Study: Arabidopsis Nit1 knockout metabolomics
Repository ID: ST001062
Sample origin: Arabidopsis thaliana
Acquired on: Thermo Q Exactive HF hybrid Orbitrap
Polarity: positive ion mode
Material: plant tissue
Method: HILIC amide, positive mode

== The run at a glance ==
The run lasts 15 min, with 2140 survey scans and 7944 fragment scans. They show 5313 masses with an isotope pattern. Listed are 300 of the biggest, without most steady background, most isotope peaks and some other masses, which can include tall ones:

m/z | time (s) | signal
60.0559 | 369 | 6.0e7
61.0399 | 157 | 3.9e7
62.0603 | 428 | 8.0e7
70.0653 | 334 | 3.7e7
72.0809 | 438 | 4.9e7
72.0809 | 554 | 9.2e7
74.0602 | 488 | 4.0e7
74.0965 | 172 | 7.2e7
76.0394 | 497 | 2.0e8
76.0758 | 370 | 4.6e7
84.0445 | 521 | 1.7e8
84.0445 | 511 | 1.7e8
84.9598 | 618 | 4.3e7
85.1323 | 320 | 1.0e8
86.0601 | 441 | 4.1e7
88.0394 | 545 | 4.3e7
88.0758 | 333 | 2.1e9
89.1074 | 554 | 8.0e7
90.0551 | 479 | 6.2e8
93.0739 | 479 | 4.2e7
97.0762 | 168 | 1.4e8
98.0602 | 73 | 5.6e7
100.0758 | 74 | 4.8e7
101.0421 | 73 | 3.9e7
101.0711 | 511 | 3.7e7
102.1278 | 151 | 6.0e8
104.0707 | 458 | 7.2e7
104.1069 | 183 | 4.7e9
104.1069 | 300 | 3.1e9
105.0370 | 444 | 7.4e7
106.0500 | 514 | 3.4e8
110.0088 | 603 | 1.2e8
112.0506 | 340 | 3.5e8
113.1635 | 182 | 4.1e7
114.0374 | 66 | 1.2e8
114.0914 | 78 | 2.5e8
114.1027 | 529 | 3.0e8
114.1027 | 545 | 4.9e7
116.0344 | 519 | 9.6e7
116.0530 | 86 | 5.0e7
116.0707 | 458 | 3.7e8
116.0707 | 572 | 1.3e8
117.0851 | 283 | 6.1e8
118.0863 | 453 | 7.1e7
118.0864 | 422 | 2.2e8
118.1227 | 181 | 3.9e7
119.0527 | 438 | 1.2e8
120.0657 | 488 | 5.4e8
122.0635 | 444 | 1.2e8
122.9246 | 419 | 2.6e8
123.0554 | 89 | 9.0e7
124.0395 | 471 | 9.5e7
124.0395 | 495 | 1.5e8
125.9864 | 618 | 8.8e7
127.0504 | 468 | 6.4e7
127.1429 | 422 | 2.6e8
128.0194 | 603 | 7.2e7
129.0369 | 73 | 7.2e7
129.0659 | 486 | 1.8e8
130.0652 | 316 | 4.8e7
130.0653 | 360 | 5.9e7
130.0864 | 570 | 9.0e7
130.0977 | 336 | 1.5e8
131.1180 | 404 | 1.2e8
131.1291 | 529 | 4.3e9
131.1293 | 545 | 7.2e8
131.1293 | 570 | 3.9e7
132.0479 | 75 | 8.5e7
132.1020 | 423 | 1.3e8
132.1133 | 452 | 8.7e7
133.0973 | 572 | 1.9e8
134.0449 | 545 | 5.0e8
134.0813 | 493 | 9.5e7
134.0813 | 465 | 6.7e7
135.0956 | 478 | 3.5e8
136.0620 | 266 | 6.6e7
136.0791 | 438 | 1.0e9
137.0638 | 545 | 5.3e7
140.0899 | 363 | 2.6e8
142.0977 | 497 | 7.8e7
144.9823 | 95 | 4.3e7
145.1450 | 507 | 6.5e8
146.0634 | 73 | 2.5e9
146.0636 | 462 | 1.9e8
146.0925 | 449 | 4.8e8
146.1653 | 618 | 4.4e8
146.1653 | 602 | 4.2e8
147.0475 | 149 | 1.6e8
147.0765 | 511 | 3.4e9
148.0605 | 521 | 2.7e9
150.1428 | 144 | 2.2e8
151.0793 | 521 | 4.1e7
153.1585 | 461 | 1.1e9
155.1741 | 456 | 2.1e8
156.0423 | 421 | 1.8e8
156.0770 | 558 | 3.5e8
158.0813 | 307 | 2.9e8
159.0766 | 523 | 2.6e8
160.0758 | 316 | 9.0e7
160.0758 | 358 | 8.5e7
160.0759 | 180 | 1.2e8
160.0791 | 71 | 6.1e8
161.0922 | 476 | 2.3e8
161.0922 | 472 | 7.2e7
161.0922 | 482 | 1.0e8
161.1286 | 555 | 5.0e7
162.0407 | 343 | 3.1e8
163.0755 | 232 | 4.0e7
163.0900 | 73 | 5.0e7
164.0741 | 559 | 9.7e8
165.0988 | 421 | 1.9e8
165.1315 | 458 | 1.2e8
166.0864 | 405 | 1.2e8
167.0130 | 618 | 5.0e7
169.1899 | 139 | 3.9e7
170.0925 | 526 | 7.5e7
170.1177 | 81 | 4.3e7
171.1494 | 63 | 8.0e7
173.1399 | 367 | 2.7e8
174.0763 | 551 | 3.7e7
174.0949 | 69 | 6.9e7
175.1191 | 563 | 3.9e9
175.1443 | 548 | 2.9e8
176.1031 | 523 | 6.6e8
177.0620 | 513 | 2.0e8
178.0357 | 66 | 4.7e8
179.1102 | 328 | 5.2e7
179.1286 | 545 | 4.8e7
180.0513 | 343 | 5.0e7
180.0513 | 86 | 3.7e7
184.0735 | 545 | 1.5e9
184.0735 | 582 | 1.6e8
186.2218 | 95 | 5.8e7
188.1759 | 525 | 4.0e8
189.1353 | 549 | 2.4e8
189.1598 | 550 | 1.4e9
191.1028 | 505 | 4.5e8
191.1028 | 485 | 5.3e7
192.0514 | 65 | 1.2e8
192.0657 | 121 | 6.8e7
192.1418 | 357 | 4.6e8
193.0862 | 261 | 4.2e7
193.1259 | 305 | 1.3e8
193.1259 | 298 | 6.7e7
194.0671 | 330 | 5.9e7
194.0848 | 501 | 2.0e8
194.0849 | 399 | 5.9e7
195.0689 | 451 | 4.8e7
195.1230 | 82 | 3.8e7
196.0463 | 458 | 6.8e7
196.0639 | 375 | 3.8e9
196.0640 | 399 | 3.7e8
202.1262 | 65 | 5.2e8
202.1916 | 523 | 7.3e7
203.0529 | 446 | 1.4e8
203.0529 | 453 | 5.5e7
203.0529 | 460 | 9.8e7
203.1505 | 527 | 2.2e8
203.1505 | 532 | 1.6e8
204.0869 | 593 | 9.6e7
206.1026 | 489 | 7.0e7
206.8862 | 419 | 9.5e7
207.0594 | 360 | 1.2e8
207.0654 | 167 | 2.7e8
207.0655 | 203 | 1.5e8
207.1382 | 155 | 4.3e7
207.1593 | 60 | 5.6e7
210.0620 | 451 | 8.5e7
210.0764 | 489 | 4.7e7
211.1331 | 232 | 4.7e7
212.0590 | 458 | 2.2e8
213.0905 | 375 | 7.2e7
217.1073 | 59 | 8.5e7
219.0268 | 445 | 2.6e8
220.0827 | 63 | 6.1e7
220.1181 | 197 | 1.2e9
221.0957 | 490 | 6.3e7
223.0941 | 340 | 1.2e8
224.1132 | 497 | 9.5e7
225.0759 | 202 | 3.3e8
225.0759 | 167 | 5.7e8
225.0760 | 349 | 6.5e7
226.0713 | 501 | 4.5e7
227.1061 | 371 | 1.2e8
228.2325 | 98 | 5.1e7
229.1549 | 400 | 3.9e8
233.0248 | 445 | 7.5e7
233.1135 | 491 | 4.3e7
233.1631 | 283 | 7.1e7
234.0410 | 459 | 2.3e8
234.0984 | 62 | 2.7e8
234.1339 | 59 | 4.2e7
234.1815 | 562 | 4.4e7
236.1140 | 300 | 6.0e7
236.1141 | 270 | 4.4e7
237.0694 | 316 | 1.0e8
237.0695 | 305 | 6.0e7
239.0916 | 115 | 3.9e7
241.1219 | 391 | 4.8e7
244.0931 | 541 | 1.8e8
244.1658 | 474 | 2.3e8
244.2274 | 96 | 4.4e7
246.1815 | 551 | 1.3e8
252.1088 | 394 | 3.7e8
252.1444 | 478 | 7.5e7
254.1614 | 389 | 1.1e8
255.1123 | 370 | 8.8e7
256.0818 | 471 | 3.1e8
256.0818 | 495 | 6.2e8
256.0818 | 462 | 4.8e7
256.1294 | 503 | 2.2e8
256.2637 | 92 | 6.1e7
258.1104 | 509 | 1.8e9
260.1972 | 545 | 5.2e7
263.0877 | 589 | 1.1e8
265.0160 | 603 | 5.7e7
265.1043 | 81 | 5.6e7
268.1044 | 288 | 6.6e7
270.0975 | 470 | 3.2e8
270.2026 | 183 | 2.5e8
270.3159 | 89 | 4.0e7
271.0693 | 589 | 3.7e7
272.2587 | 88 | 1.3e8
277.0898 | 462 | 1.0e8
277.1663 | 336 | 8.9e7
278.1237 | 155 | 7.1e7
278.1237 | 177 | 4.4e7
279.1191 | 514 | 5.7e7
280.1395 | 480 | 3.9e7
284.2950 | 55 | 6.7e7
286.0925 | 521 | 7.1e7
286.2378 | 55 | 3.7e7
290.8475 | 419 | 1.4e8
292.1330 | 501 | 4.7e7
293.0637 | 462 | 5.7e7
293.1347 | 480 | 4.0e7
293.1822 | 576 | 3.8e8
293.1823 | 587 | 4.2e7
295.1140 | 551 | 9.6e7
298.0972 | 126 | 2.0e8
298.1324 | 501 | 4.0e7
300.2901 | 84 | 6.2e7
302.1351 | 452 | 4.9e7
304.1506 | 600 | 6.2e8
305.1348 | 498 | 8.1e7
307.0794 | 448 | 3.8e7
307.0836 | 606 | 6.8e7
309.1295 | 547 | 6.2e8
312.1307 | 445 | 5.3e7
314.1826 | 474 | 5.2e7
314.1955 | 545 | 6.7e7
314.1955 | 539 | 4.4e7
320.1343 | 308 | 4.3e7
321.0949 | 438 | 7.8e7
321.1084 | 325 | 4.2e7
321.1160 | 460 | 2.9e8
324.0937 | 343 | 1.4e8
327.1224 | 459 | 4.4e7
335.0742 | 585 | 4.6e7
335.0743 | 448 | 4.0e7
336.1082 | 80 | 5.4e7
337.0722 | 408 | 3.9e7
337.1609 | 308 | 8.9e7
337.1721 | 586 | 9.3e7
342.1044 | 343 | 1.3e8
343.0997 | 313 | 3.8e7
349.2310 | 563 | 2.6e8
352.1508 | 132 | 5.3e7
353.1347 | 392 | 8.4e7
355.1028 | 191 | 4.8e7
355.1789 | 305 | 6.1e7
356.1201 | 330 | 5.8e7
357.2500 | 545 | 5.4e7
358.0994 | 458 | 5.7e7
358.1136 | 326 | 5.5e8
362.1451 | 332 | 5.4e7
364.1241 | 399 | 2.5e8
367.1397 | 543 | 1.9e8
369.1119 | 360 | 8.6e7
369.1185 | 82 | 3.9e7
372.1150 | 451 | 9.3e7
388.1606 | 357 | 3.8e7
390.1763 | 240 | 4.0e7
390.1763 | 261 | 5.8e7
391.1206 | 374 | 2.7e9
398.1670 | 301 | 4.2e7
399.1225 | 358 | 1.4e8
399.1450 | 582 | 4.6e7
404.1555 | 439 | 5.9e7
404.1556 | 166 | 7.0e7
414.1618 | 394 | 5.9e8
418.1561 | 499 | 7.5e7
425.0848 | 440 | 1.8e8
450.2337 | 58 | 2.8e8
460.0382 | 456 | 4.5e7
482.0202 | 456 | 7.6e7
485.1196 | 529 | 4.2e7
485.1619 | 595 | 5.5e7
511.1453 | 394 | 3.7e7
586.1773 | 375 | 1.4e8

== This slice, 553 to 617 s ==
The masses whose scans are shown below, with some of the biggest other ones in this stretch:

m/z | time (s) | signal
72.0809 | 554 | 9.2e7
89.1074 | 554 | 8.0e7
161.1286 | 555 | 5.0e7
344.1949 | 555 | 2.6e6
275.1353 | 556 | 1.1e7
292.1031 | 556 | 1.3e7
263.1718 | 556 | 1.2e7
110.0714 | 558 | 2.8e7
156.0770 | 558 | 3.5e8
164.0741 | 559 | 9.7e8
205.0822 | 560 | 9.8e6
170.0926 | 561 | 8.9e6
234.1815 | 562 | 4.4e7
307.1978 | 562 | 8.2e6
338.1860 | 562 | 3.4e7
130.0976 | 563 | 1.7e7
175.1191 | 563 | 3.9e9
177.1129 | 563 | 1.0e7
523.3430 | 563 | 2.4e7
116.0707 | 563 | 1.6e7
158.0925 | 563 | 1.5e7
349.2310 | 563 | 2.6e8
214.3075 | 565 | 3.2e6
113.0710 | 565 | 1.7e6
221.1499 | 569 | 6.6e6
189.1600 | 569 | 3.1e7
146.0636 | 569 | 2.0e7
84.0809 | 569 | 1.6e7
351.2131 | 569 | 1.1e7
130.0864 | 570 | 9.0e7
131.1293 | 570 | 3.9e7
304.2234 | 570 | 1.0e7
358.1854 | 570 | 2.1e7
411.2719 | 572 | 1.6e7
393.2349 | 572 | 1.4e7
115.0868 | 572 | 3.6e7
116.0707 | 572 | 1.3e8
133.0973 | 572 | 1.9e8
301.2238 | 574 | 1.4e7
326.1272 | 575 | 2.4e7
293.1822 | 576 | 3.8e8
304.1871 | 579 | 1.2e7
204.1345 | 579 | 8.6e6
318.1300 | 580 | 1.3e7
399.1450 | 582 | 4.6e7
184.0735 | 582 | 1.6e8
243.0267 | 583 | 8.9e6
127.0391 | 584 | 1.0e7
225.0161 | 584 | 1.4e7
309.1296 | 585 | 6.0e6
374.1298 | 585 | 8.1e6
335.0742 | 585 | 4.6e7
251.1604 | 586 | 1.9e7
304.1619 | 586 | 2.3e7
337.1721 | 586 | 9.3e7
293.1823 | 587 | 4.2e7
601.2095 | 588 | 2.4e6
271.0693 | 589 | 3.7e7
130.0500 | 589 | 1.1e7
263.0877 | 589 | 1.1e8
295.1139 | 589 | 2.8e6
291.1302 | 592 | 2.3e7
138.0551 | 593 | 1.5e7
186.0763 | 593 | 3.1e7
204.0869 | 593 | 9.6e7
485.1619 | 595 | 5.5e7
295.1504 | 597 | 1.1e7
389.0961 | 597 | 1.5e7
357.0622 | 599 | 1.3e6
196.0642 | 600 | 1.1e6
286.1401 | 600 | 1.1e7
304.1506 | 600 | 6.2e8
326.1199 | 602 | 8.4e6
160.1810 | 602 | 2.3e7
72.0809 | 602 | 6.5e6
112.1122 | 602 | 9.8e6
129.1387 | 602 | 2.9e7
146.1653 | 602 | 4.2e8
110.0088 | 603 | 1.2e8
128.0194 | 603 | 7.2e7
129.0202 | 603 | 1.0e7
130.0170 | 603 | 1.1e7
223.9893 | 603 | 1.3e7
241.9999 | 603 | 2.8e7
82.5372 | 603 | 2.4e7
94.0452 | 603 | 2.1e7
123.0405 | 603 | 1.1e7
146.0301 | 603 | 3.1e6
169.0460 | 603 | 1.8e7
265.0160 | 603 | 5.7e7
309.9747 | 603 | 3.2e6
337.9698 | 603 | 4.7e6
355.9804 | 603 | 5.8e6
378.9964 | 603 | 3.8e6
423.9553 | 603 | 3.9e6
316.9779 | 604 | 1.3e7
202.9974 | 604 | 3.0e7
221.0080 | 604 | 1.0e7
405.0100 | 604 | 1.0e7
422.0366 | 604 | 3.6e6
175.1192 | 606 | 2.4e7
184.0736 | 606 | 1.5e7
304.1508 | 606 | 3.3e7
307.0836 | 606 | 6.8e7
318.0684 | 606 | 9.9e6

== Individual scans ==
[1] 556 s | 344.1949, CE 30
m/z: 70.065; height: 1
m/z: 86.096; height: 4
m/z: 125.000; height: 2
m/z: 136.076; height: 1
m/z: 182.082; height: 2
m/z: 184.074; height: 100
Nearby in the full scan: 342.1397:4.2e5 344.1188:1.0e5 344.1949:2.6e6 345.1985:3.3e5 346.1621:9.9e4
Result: Candidate ion formulas, none certain: C17H27N3NaO3+, score 0.14. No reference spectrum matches.

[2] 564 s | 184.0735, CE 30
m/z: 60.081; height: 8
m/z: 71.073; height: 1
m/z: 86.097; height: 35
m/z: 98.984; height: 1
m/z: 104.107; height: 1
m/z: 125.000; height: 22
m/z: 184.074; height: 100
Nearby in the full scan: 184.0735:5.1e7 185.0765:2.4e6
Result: Ion formula C5H15NO4P+; adduct and structure open.
Fragment ions: m/z 184.074 C5H15NO4P+ (precursor) | m/z 125.000 C2H6O4P+ | m/z 86.097 C5H12N+ | m/z 60.081 C3H10N+

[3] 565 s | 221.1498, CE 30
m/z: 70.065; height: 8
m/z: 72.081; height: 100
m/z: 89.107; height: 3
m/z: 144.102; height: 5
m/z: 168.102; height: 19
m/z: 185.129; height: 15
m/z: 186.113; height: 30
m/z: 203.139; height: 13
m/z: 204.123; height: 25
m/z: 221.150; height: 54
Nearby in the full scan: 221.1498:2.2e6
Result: Ion formula C9H21N2O4+; adduct and structure open. Likely class: Organooxygen compounds.
Fragment ions: m/z 221.150 C9H21N2O4+ (precursor) | m/z 204.123 C9H18NO4+ | m/z 203.139 C9H19N2O3+ | m/z 186.113 C9H16NO3+ | m/z 185.129 C9H17N2O2+ | m/z 168.102 C9H14NO2+ | m/z 144.102 C7H14NO2+ | m/z 72.081 C4H10N+ | m/z 70.065 C4H8N+

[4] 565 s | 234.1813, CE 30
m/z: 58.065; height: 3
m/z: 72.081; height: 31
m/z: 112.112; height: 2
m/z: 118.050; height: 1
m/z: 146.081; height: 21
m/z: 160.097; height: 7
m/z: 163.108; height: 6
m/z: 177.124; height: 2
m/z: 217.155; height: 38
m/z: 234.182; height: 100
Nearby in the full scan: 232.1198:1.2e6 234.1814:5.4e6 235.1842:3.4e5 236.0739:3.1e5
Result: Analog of 3-hydroxypropionyl spermidine (NCCCNCCCCNC(=O)CCO); mass difference +15.9949, +O. Formula C10H23N3O3, [M+H]+. Probably an extra oxygen (hydroxylated or oxidized form); the site is not known.
Fragment ions: m/z 234.182 C10H24N3O3+ (precursor) | m/z 217.155 C10H21N2O3+ | m/z 177.124 C7H17N2O3+ | m/z 163.108 C6H15N2O3+ | m/z 160.097 C7H14NO3+ | m/z 146.081 C6H12NO3+ | m/z 118.050 C4H8NO3+ | m/z 112.112 C7H14N+ | m/z 72.081 C4H10N+ | m/z 58.065 C3H8N+

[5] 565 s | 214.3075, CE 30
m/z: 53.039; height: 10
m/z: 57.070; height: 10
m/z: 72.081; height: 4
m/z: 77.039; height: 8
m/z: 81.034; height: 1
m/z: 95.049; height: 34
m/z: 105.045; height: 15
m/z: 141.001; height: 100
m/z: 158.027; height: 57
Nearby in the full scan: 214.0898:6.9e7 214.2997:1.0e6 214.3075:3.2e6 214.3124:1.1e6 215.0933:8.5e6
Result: No formula scored well. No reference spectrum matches. The spectrum may be mixed.

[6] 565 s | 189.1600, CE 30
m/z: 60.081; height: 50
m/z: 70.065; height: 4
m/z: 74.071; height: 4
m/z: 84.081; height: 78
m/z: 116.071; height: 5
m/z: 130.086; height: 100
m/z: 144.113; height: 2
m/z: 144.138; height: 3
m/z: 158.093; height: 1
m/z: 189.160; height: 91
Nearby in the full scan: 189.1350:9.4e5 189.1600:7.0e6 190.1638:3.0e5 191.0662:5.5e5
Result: Ion formula C9H21N2O2+; adduct and structure open. Likely class: Carboxylic acids and derivatives.
Fragment ions: m/z 189.160 C9H21N2O2+ (precursor) | m/z 130.086 C6H12NO2+ | m/z 116.071 C5H10NO2+ | m/z 84.081 C5H10N+ | m/z 70.065 C4H8N+ | m/z 60.081 C3H10N+

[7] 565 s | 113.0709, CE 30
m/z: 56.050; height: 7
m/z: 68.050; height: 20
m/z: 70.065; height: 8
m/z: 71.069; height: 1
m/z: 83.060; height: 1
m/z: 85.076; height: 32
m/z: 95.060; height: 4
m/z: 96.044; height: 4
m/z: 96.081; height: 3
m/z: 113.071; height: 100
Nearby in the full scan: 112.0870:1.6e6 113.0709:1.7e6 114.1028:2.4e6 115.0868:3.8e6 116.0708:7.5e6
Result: Likely formula C5H8N2O ([M+H]+, ion C5H9N2O+).
Fragment ions: m/z 113.071 C5H9N2O+ (precursor) | m/z 96.044 C5H6NO+ | m/z 95.060 C5H7N2+ | m/z 85.076 C4H9N2+ | m/z 70.065 C4H8N+ | m/z 68.050 C4H6N+ | m/z 56.050 C3H6N+
Possible structures for C5H8N2O [M+H]+ (probability): 3-iminopiperidin-2-one, N=C1CCCNC1=O: 0.45 | O=C1NCCC2NC12 (in silico): 0.04 | 2,6-diazabicyclo[3.2.0]heptan-7-one, O=C1NC2CCNC12: 0.03 | something else: 0.48

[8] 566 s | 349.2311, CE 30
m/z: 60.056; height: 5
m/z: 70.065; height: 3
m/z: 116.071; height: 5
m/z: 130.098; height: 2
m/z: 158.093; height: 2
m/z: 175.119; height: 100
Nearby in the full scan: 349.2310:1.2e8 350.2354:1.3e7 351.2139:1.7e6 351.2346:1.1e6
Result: Ion formula C12H29N8O4+; adduct and structure open. Likely class: Carboxylic acids and derivatives.
Fragment ions: m/z 175.119 C6H15N4O2+ | m/z 116.071 C5H10NO2+

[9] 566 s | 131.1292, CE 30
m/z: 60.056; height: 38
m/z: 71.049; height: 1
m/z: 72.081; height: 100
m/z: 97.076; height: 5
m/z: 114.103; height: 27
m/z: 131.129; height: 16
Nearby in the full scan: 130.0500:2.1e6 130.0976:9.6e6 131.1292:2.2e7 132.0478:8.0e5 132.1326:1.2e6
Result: Ion formula C5H15N4+; adduct and structure open.
Fragment ions: m/z 131.129 C5H15N4+ (precursor) | m/z 114.103 C5H12N3+ | m/z 72.081 C4H10N+

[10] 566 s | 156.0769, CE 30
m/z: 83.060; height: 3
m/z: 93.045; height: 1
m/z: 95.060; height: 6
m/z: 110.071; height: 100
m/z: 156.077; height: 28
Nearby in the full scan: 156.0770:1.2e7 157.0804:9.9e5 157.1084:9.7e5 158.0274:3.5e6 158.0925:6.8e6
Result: [M+H]+ of C6H9N3O2: histidine, NC(Cc1c[nH]cn1)C(=O)O.
Fragment ions: m/z 156.077 C6H10N3O2+ (precursor) | m/z 110.071 C5H8N3+ histidine immonium | m/z 95.060 C5H7N2+
Possible structures for C6H9N3O2 [M+H]+ (probability): histidine, NC(Cc1c[nH]cn1)C(=O)O: 0.91 | something else: 0.09

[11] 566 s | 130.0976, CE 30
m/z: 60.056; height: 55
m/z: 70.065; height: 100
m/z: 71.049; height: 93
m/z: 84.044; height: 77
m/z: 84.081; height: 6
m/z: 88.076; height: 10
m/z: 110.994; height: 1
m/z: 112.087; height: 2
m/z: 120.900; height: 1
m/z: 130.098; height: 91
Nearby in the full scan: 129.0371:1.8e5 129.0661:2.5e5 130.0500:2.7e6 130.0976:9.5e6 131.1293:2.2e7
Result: Ion formula C5H12N3O+; adduct and structure open. Possibly formed in the source.
Fragment ions: m/z 130.098 C5H12N3O+ (precursor) | m/z 88.076 C4H10NO+ | m/z 84.044 C4H6NO+ | m/z 71.049 C4H7O+ | m/z 70.065 C4H8N+

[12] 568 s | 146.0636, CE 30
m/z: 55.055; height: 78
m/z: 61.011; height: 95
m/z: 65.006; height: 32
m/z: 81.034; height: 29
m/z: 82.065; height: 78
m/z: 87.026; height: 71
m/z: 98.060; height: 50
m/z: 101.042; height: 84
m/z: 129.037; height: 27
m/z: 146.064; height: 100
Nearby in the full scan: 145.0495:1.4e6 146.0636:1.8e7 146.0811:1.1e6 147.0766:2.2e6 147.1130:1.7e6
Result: Ion formula C6H12NOS+; adduct and structure open.
Fragment ions: m/z 146.064 C6H12NOS+ (precursor) | m/z 129.037 C6H9OS+ | m/z 101.042 C5H9S+ | m/z 98.060 C5H8NO+ | m/z 87.026 C4H7S+ | m/z 82.065 C5H8N+ | m/z 81.034 C5H5O+ | m/z 65.006 CH5OS+ | m/z 61.011 C2H5S+ | m/z 55.055 C4H7+

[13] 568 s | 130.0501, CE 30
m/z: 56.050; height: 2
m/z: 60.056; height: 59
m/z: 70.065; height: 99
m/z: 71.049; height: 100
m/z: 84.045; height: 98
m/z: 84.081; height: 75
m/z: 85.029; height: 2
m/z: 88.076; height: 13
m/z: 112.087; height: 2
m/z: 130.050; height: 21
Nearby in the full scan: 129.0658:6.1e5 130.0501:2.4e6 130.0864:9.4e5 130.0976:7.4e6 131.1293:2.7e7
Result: Ion formula C5H8NO3+; adduct and structure open. Likely class: Carboxylic acids and derivatives.
Fragment ions: m/z 130.050 C5H8NO3+ (precursor) | m/z 84.045 C4H6NO+ | m/z 71.049 C4H7O+
Possible structures (probability): Pyroglutamic acid, O=C1CCC(C(=O)O)N1 as [M+H]+: 0.21 | glutamic acid, NC(CCC(=O)O)C(=O)O as [M+H-H2O]+: 0.13 | 4-Oxoproline, O=C1CNC(C(=O)O)C1 as [M+H]+: 0.05 | something else: 0.61

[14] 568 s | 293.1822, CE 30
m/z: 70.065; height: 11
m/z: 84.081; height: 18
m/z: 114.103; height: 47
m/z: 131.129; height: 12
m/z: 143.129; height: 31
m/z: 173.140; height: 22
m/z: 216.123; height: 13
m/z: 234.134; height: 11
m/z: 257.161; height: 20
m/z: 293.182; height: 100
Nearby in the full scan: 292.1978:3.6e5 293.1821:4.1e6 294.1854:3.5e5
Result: Likely formula C11H24N4O5 ([M+H]+, ion C11H25N4O5+).
Fragment ions: m/z 293.182 C11H25N4O5+ (precursor) | m/z 257.161 C11H21N4O3+ | m/z 234.134 C10H20NO5+ | m/z 216.123 C10H18NO4+ | m/z 173.140 C7H17N4O+ | m/z 143.129 C6H15N4+ | m/z 131.129 C5H15N4+ | m/z 114.103 C5H12N3+ | m/z 84.081 C5H10N+ | m/z 70.065 C4H8N+
Possible structures for C11H24N4O5 [M+H]+ (probability): NC(N)=NCCCCNCC(=O)C(O)C(O)C(O)CO (in silico): 0.10 | NC(N)=NCCCCNC(C=O)C(O)C(O)C(O)CO (in silico): 0.05 | NC(N)=NCCCCNCC1(O)OCC(O)C(O)C1O (in silico): 0.03 | something else: 0.82

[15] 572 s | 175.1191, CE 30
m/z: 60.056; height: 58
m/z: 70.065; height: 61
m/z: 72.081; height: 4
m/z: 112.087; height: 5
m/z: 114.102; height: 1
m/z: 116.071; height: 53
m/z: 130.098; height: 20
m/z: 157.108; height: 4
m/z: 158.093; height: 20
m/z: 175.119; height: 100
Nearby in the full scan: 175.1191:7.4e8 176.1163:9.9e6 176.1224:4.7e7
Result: [M+H]+ of Arginine (C6H14N4O2); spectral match. NC(N)=NCCCC(N)C(=O)O.
Fragment ions: m/z 175.119 C6H15N4O2+ (precursor) | m/z 158.093 C6H12N3O2+ | m/z 157.108 C6H13N4O+ | m/z 130.098 C5H12N3O+ | m/z 116.071 C5H10NO2+ from *CCCC(N)C(=O)O | m/z 114.102 C5H12N3+ | m/z 112.087 C5H10N3+ | m/z 72.081 C4H10N+ | m/z 70.065 C4H8N+

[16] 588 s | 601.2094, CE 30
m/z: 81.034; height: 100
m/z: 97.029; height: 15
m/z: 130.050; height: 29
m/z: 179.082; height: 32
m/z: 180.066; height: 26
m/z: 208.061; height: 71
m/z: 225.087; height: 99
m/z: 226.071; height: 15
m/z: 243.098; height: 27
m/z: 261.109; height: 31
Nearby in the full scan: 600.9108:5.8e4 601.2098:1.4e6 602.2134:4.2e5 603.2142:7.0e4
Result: Candidate ion formulas, none certain: C22H37N2O17+, score 0.86. Assuming C22H37N2O17+: fragment formulas: 261.109 C10H17N2O6+, 243.098 C10H15N2O5+, 226.071 C10H12NO5+, 225.087 C10H13N2O4+, 208.061 C10H10NO4+, 180.066 C9H10NO3+, 179.082 C9H11N2O2+, 130.050 C5H8NO3+, 97.029 C5H5O2+, 81.034 C5H5O+. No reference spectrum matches.

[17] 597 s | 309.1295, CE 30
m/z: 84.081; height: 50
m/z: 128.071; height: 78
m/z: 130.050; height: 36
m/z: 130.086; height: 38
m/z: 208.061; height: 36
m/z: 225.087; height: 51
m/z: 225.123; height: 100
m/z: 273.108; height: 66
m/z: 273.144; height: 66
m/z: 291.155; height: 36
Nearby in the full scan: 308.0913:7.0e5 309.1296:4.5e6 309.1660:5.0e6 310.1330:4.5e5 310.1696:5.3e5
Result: Likely formula C11H20N2O8 ([M+H]+, ion C11H21N2O8+). The spectrum may be mixed.
Fragment ions: m/z 273.108 C11H17N2O6+ | m/z 225.087 C10H13N2O4+ | m/z 208.061 C10H10NO4+ | m/z 130.086 C6H12NO2+ | m/z 130.050 C5H8NO3+ | m/z 128.071 C6H10NO2+ | m/z 84.081 C5H10N+
Possible structures for C11H20N2O8 [M+H]+ (probability): NC(=O)CCC(NCC(=O)C(O)C(O)C(O)CO)C(=O)O: 0.48 | something else: 0.52

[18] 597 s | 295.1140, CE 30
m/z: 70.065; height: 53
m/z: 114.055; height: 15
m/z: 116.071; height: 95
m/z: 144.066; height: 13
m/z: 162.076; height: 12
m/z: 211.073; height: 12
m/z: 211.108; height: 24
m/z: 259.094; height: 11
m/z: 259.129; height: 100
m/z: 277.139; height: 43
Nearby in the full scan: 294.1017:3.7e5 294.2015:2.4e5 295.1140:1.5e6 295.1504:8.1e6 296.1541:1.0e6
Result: Likely formula C10H18N2O8 ([M+H]+, ion C10H19N2O8+). The spectrum may be mixed.
Fragment ions: m/z 259.094 C10H15N2O6+ | m/z 211.073 C9H11N2O4+ | m/z 162.076 C6H12NO4+ | m/z 144.066 C6H10NO3+ | m/z 116.071 C5H10NO2+ | m/z 114.055 C5H8NO2+ | m/z 70.065 C4H8N+

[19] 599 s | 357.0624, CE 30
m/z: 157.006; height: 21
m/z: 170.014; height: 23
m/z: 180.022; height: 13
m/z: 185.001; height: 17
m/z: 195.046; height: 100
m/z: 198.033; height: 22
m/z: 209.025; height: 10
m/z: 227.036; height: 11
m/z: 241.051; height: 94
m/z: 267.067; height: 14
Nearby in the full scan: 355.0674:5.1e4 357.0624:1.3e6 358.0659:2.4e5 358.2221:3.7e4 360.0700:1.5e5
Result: Likely iron adduct ion: FeC12H19N3O6+.

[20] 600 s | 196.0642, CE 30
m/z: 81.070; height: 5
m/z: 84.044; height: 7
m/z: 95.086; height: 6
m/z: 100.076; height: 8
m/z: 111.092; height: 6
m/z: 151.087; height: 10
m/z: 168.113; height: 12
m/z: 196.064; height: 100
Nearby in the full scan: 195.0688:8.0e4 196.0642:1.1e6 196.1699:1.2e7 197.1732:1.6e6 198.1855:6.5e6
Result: Tentative composition C6H14NO4S+. A better scan would help confirm this. The spectrum may be mixed.

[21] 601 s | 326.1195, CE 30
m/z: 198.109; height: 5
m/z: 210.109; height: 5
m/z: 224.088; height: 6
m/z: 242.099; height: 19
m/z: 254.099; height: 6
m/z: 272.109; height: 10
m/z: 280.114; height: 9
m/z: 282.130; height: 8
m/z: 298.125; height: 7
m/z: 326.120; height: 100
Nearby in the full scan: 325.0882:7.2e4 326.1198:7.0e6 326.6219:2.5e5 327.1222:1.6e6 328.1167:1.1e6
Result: Precursor loses CO to 298.125, CO2 to 282.130, CH2O2 to 280.114. Candidate ion formulas, none certain: C10H20N3O9+, score 0.51. The first would be C10H19N3O9 as [M+H]+. Assuming C10H20N3O9+: fragments: 298.125 C9H20N3O8+, 282.130 C9H20N3O7+, 280.114 C9H18N3O7+, 272.109 C7H18N3O8+, 254.099 C7H16N3O7+, 242.099 C6H16N3O7+, 224.088 C6H14N3O6+, 210.109 C6H16N3O5+, 198.109 C5H16N3O5+. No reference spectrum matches.

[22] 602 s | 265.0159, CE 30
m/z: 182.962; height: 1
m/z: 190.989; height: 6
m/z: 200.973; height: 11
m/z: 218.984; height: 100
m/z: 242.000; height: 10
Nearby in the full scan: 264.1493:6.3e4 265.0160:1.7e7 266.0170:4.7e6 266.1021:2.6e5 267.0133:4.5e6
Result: Likely metal adduct ion.

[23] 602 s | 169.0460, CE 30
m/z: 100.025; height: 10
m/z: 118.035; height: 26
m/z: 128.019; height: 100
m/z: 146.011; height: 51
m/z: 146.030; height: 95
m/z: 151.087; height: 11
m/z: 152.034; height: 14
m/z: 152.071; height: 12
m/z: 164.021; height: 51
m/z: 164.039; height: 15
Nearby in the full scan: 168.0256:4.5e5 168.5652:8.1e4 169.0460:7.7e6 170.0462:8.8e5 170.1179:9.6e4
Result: Likely magnesium adduct ion: MgC5H9N2O3+.

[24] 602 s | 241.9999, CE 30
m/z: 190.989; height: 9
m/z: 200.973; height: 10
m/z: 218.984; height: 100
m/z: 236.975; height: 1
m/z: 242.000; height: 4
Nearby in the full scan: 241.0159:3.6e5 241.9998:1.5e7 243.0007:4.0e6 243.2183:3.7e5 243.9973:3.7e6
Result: Likely inorganic or metal-containing ion.

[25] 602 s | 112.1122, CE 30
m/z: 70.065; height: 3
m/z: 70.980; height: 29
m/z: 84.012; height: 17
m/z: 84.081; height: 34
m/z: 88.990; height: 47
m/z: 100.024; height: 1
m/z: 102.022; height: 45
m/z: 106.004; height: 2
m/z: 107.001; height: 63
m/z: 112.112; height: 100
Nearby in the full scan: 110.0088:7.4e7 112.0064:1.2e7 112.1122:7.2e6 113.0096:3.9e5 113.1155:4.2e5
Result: Ion formula C7H14N+; adduct and structure open. A better scan would help confirm this. Some main peaks are unassigned, so the spectrum may be mixed. The spectrum may be mixed.

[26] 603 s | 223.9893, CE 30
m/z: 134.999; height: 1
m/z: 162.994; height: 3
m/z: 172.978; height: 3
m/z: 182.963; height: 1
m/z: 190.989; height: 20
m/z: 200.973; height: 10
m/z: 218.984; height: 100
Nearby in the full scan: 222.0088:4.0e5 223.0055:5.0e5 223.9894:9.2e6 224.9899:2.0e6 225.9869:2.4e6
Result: Likely metal adduct ion.

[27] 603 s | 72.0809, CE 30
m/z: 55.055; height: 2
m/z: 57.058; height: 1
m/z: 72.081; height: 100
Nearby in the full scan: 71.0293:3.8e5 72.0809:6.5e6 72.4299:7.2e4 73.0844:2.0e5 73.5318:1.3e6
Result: Ion formula C4H10N+; adduct and structure open. Possibly formed in the source.
Fragment ions: m/z 72.081 C4H10N+ (precursor) | m/z 55.055 C4H7+

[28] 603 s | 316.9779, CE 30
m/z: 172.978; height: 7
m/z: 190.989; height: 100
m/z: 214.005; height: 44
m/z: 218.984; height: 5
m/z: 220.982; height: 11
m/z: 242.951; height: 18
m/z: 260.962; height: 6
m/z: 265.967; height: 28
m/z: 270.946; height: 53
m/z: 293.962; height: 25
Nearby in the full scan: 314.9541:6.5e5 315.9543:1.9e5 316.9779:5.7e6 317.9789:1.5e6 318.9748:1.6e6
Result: Likely inorganic or metal-containing ion.

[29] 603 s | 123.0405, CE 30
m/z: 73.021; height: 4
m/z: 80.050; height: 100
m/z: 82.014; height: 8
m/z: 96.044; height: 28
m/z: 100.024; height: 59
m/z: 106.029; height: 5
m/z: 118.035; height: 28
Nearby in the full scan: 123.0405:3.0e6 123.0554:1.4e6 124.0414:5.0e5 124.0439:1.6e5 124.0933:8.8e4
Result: Likely magnesium adduct ion: MgC4H7N2O+. A better scan would help confirm this.

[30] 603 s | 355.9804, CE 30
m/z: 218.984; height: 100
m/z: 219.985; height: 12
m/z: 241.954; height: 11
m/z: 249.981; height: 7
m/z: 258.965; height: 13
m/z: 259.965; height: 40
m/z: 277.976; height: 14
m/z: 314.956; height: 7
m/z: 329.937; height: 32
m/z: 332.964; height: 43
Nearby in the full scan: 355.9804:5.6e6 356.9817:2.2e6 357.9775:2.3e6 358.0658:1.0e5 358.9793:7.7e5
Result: Likely inorganic or metal-containing ion.

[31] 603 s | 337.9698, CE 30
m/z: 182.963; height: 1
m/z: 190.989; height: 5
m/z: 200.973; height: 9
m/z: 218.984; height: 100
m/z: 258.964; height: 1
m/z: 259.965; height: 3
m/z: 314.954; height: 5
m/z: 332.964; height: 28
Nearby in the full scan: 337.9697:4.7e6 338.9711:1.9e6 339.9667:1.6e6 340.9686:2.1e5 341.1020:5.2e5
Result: Likely inorganic or metal-containing ion.

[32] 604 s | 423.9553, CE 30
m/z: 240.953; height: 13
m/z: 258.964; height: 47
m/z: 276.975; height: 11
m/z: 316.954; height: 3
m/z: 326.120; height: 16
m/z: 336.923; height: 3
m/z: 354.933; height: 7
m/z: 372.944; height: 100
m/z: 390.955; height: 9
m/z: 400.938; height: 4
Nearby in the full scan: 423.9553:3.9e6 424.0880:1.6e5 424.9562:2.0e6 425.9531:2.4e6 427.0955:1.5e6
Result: Likely inorganic or metal-containing ion.

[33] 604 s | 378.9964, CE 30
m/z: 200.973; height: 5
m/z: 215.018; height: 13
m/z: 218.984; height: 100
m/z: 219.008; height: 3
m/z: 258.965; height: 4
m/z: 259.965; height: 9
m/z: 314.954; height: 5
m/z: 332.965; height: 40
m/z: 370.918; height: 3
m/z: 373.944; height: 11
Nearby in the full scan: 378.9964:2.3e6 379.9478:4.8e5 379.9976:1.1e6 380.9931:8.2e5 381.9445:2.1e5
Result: Likely inorganic or metal-containing ion.

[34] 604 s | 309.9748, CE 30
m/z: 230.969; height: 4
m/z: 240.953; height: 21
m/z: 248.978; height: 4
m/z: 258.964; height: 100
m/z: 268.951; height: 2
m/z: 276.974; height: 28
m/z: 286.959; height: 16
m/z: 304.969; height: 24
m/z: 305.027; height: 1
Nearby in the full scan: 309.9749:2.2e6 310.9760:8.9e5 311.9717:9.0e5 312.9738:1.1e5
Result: Likely inorganic or metal-containing ion.

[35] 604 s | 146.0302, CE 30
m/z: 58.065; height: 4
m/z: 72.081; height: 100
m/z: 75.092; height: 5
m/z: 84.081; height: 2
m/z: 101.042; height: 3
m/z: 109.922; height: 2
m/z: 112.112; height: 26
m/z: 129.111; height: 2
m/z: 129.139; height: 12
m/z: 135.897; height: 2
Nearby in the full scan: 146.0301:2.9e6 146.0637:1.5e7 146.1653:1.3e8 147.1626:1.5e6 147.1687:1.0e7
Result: No formula scored well. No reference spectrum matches. The spectrum may be mixed.

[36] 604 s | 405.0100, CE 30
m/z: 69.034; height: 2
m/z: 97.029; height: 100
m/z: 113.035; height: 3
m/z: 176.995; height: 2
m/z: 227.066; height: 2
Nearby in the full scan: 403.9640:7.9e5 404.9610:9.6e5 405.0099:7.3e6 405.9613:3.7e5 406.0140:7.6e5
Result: [M+H]+ of Uridine 5'-diphosphate (C9H14N2O12P2); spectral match. OP(=O)(O)OP(=O)(O)OCC1OC(n2ccc(O)nc2=O)C(O)C1O.
Fragment ions: m/z 176.995 C5H6O5P+ | m/z 113.035 C4H5N2O2+ from *n1ccc(O)nc1=O | m/z 97.029 C5H5O2+ | m/z 69.034 C4H5O+

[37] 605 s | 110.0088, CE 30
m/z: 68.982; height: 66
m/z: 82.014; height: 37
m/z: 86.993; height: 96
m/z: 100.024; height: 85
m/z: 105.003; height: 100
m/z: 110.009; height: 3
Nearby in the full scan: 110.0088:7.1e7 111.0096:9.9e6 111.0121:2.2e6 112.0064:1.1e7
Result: Likely magnesium adduct ion: MgC3H4NO2+.

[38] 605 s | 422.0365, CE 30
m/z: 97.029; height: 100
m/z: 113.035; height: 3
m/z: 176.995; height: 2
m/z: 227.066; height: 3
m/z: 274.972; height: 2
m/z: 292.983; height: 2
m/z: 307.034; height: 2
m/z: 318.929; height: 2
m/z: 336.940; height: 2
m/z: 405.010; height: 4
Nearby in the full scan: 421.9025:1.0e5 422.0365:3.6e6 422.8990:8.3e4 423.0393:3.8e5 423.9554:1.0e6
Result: Elutes with scan 36, and the two masses fit one molecule, C9H14N2O12P2, as [M+H]+ there and [M+NH4]+ here. Likely Uridine 5'-diphosphate, O=c1ccn(C2OC(COP(=O)(O)OP(=O)(O)O)C(O)C2O)c(=O)[nH]1 (C9H14N2O12P2, [M+NH4]+).
Fragment ions: m/z 405.010 C9H15N2O12P2+ | m/z 97.029 C5H5O2+
Possible structures for C9H14N2O12P2 [M+NH4]+ (probability): Uridine 5'-diphosphate, O=c1ccn(C2OC(COP(=O)(O)OP(=O)(O)O)C(O)C2O)c(=O)[nH]1: 0.87 | something else: 0.13

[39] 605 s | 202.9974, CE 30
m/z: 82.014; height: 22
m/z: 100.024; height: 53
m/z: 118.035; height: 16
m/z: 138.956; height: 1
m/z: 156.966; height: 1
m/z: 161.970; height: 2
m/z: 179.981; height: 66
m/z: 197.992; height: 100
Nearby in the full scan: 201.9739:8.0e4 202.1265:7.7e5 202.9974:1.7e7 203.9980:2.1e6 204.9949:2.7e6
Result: Likely magnesium adduct ion: MgC4H7N2O4S+.

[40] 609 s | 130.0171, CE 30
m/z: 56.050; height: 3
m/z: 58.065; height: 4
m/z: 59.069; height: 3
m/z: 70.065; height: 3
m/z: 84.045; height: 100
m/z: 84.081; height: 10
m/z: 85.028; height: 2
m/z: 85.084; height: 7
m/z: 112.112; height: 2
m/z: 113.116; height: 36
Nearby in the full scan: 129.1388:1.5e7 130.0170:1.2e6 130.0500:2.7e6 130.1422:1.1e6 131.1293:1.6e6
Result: No formula scored well. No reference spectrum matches. The spectrum may be mixed.

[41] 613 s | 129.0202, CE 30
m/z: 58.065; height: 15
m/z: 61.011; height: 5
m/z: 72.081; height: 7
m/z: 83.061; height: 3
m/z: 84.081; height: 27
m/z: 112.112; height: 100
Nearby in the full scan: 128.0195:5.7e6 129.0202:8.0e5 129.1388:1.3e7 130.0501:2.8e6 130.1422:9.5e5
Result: No formula scored well. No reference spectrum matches. The spectrum may be mixed.

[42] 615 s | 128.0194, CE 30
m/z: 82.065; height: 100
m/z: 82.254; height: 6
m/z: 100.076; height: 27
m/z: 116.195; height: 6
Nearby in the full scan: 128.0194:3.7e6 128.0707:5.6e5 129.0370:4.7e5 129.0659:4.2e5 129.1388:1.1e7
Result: Likely inorganic or metal-containing ion. A better scan would help confirm this.

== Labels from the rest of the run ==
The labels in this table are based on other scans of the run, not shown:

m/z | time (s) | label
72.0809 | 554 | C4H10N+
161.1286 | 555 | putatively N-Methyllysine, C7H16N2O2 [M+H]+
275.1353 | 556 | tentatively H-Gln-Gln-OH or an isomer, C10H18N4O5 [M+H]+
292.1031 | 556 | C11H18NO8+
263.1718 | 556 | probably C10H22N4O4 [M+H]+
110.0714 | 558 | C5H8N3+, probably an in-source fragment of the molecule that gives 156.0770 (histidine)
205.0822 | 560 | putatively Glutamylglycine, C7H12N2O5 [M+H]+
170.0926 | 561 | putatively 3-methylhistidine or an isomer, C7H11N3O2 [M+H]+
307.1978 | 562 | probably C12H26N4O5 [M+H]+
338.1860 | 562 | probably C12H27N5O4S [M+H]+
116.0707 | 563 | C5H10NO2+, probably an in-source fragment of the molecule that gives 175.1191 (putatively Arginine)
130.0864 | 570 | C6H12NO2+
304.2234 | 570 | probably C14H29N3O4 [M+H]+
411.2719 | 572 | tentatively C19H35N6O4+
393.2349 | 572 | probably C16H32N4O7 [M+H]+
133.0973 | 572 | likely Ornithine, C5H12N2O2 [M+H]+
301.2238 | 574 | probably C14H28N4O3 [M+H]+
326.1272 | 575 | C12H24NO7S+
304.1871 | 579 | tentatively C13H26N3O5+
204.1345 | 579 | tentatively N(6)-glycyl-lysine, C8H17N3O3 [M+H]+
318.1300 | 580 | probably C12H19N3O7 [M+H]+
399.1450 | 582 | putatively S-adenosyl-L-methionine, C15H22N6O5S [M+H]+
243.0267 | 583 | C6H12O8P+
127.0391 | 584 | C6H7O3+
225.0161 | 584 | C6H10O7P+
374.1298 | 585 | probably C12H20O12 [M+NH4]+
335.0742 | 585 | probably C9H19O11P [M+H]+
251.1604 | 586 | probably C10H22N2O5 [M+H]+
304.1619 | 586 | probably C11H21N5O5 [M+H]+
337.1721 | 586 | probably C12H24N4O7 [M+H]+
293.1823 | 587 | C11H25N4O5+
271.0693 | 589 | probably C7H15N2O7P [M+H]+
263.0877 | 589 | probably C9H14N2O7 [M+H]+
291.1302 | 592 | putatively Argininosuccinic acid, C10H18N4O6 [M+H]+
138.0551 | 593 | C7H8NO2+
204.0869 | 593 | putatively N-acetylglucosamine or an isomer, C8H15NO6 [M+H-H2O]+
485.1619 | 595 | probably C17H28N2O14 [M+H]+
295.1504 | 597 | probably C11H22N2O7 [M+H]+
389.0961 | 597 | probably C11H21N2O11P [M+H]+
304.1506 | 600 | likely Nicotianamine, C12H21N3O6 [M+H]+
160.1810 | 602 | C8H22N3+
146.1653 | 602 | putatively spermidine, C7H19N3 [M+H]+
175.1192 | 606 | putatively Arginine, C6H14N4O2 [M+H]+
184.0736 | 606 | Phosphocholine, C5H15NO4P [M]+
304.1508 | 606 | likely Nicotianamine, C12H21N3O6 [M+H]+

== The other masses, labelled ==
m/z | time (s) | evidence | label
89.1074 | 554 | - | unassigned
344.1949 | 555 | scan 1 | unassigned
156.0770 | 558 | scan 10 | histidine, C6H9N3O2 [M+H]+
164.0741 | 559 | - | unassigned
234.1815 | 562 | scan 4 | probably C10H23N3O3 [M+H]+
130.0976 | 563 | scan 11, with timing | C5H12N3O+, probably an in-source fragment of the molecule that gives 175.1191 (putatively Arginine)
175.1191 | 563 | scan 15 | putatively Arginine, C6H14N4O2 [M+H]+
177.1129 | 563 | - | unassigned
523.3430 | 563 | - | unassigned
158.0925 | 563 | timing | probably [M+H-NH3]+ of the molecule that gives 175.1191 (putatively Arginine)
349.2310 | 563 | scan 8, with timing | probably [2M+H]+ of the molecule that gives 175.1191 (putatively Arginine)
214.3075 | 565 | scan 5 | unassigned
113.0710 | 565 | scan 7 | probably C5H8N2O [M+H]+
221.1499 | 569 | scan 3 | C9H21N2O4+
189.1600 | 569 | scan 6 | C9H21N2O2+
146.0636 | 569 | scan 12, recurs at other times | C6H12NOS+ (perhaps background, or a peak's tail)
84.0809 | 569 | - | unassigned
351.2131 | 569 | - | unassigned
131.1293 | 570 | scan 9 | C5H15N4+
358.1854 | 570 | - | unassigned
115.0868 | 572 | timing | probably [M+H-H2O]+ of the molecule that gives 133.0973 (likely Ornithine)
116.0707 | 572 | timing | probably [M+H-NH3]+ of the molecule that gives 133.0973 (likely Ornithine)
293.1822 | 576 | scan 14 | probably C11H24N4O5 [M+H]+
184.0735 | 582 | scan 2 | C5H15NO4P+
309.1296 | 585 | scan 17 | probably C11H20N2O8 [M+H]+ (the spectrum may be mixed)
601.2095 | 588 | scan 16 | unassigned
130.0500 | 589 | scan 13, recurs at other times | C5H8NO3+ (perhaps background, or a peak's tail)
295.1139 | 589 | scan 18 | probably C10H18N2O8 [M+H]+ (the spectrum may be mixed)
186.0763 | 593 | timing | probably [M+H-2H2O]+ of the molecule that gives 204.0869 (putatively N-acetylglucosamine or an isomer)
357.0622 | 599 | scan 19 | probably an iron adduct ion
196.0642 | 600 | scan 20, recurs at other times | tentatively C6H14NO4S+ (the spectrum may be mixed) (perhaps background, or a peak's tail)
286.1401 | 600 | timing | probably [M+H-H2O]+ of the molecule that gives 304.1506 (likely Nicotianamine)
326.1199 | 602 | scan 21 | unassigned
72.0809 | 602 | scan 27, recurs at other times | C4H10N+ (perhaps background, or a peak's tail)
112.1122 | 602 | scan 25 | probably C7H14N+ (the spectrum may be mixed)
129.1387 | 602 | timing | probably [M+H-NH3]+ of the molecule that gives 146.1653 (putatively spermidine)
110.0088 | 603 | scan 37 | probably a magnesium adduct ion
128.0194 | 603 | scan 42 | probably an inorganic or metal-containing ion
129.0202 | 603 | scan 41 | unassigned
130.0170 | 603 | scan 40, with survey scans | probably an isotope peak of 128.0194
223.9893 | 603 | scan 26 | probably a metal adduct ion
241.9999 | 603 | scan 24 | probably an inorganic or metal-containing ion
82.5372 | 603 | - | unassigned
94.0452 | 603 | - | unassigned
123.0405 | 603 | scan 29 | probably a magnesium adduct ion
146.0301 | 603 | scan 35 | unassigned
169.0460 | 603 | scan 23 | probably a magnesium adduct ion
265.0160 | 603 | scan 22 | probably a metal adduct ion
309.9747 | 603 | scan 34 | probably an inorganic or metal-containing ion
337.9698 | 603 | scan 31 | probably an inorganic or metal-containing ion
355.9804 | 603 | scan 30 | probably an inorganic or metal-containing ion
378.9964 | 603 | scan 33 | probably an inorganic or metal-containing ion
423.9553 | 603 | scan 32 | probably an inorganic or metal-containing ion
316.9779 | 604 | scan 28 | probably an inorganic or metal-containing ion
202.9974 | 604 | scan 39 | probably a magnesium adduct ion
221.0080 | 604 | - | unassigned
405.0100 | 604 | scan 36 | putatively Uridine 5'-diphosphate, C9H14N2O12P2 [M+H]+
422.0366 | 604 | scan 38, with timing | probably [M+NH4]+ of the molecule that gives 405.0100 (putatively Uridine 5'-diphosphate)
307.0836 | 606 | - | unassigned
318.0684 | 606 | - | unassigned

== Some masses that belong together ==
- At 558 s, 2 masses probably come from one molecule, histidine (C6H9N3O2): 156.0770 [M+H]+ and 110.0714 fragment.
- At 563 s, 5 masses probably come from one molecule, putatively Arginine (C6H14N4O2): 175.1191 [M+H]+, 349.2310 [2M+H]+, 158.0925 [M+H-NH3]+, 116.0707 fragment and 130.0976 fragment.
- At 572 s, 3 masses probably come from one molecule, likely Ornithine (C5H12N2O2): 133.0973 [M+H]+, 115.0868 [M+H-H2O]+ and 116.0707 [M+H-NH3]+.
- At 593 s, 2 masses probably come from one molecule, putatively N-acetylglucosamine or an isomer (C8H15NO6): 204.0869 [M+H-H2O]+ and 186.0763 [M+H-2H2O]+.
- At 600 s, 2 masses probably come from one molecule, likely Nicotianamine (C12H21N3O6): 304.1506 [M+H]+ and 286.1401 [M+H-H2O]+.
- At 602 s, 2 masses probably come from one molecule, putatively spermidine (C7H19N3): 146.1653 [M+H]+ and 129.1387 [M+H-NH3]+.
- At 604 s, 2 masses probably come from one molecule, putatively Uridine 5'-diphosphate (C9H14N2O12P2): 405.0100 [M+H]+ and 422.0366 [M+NH4]+.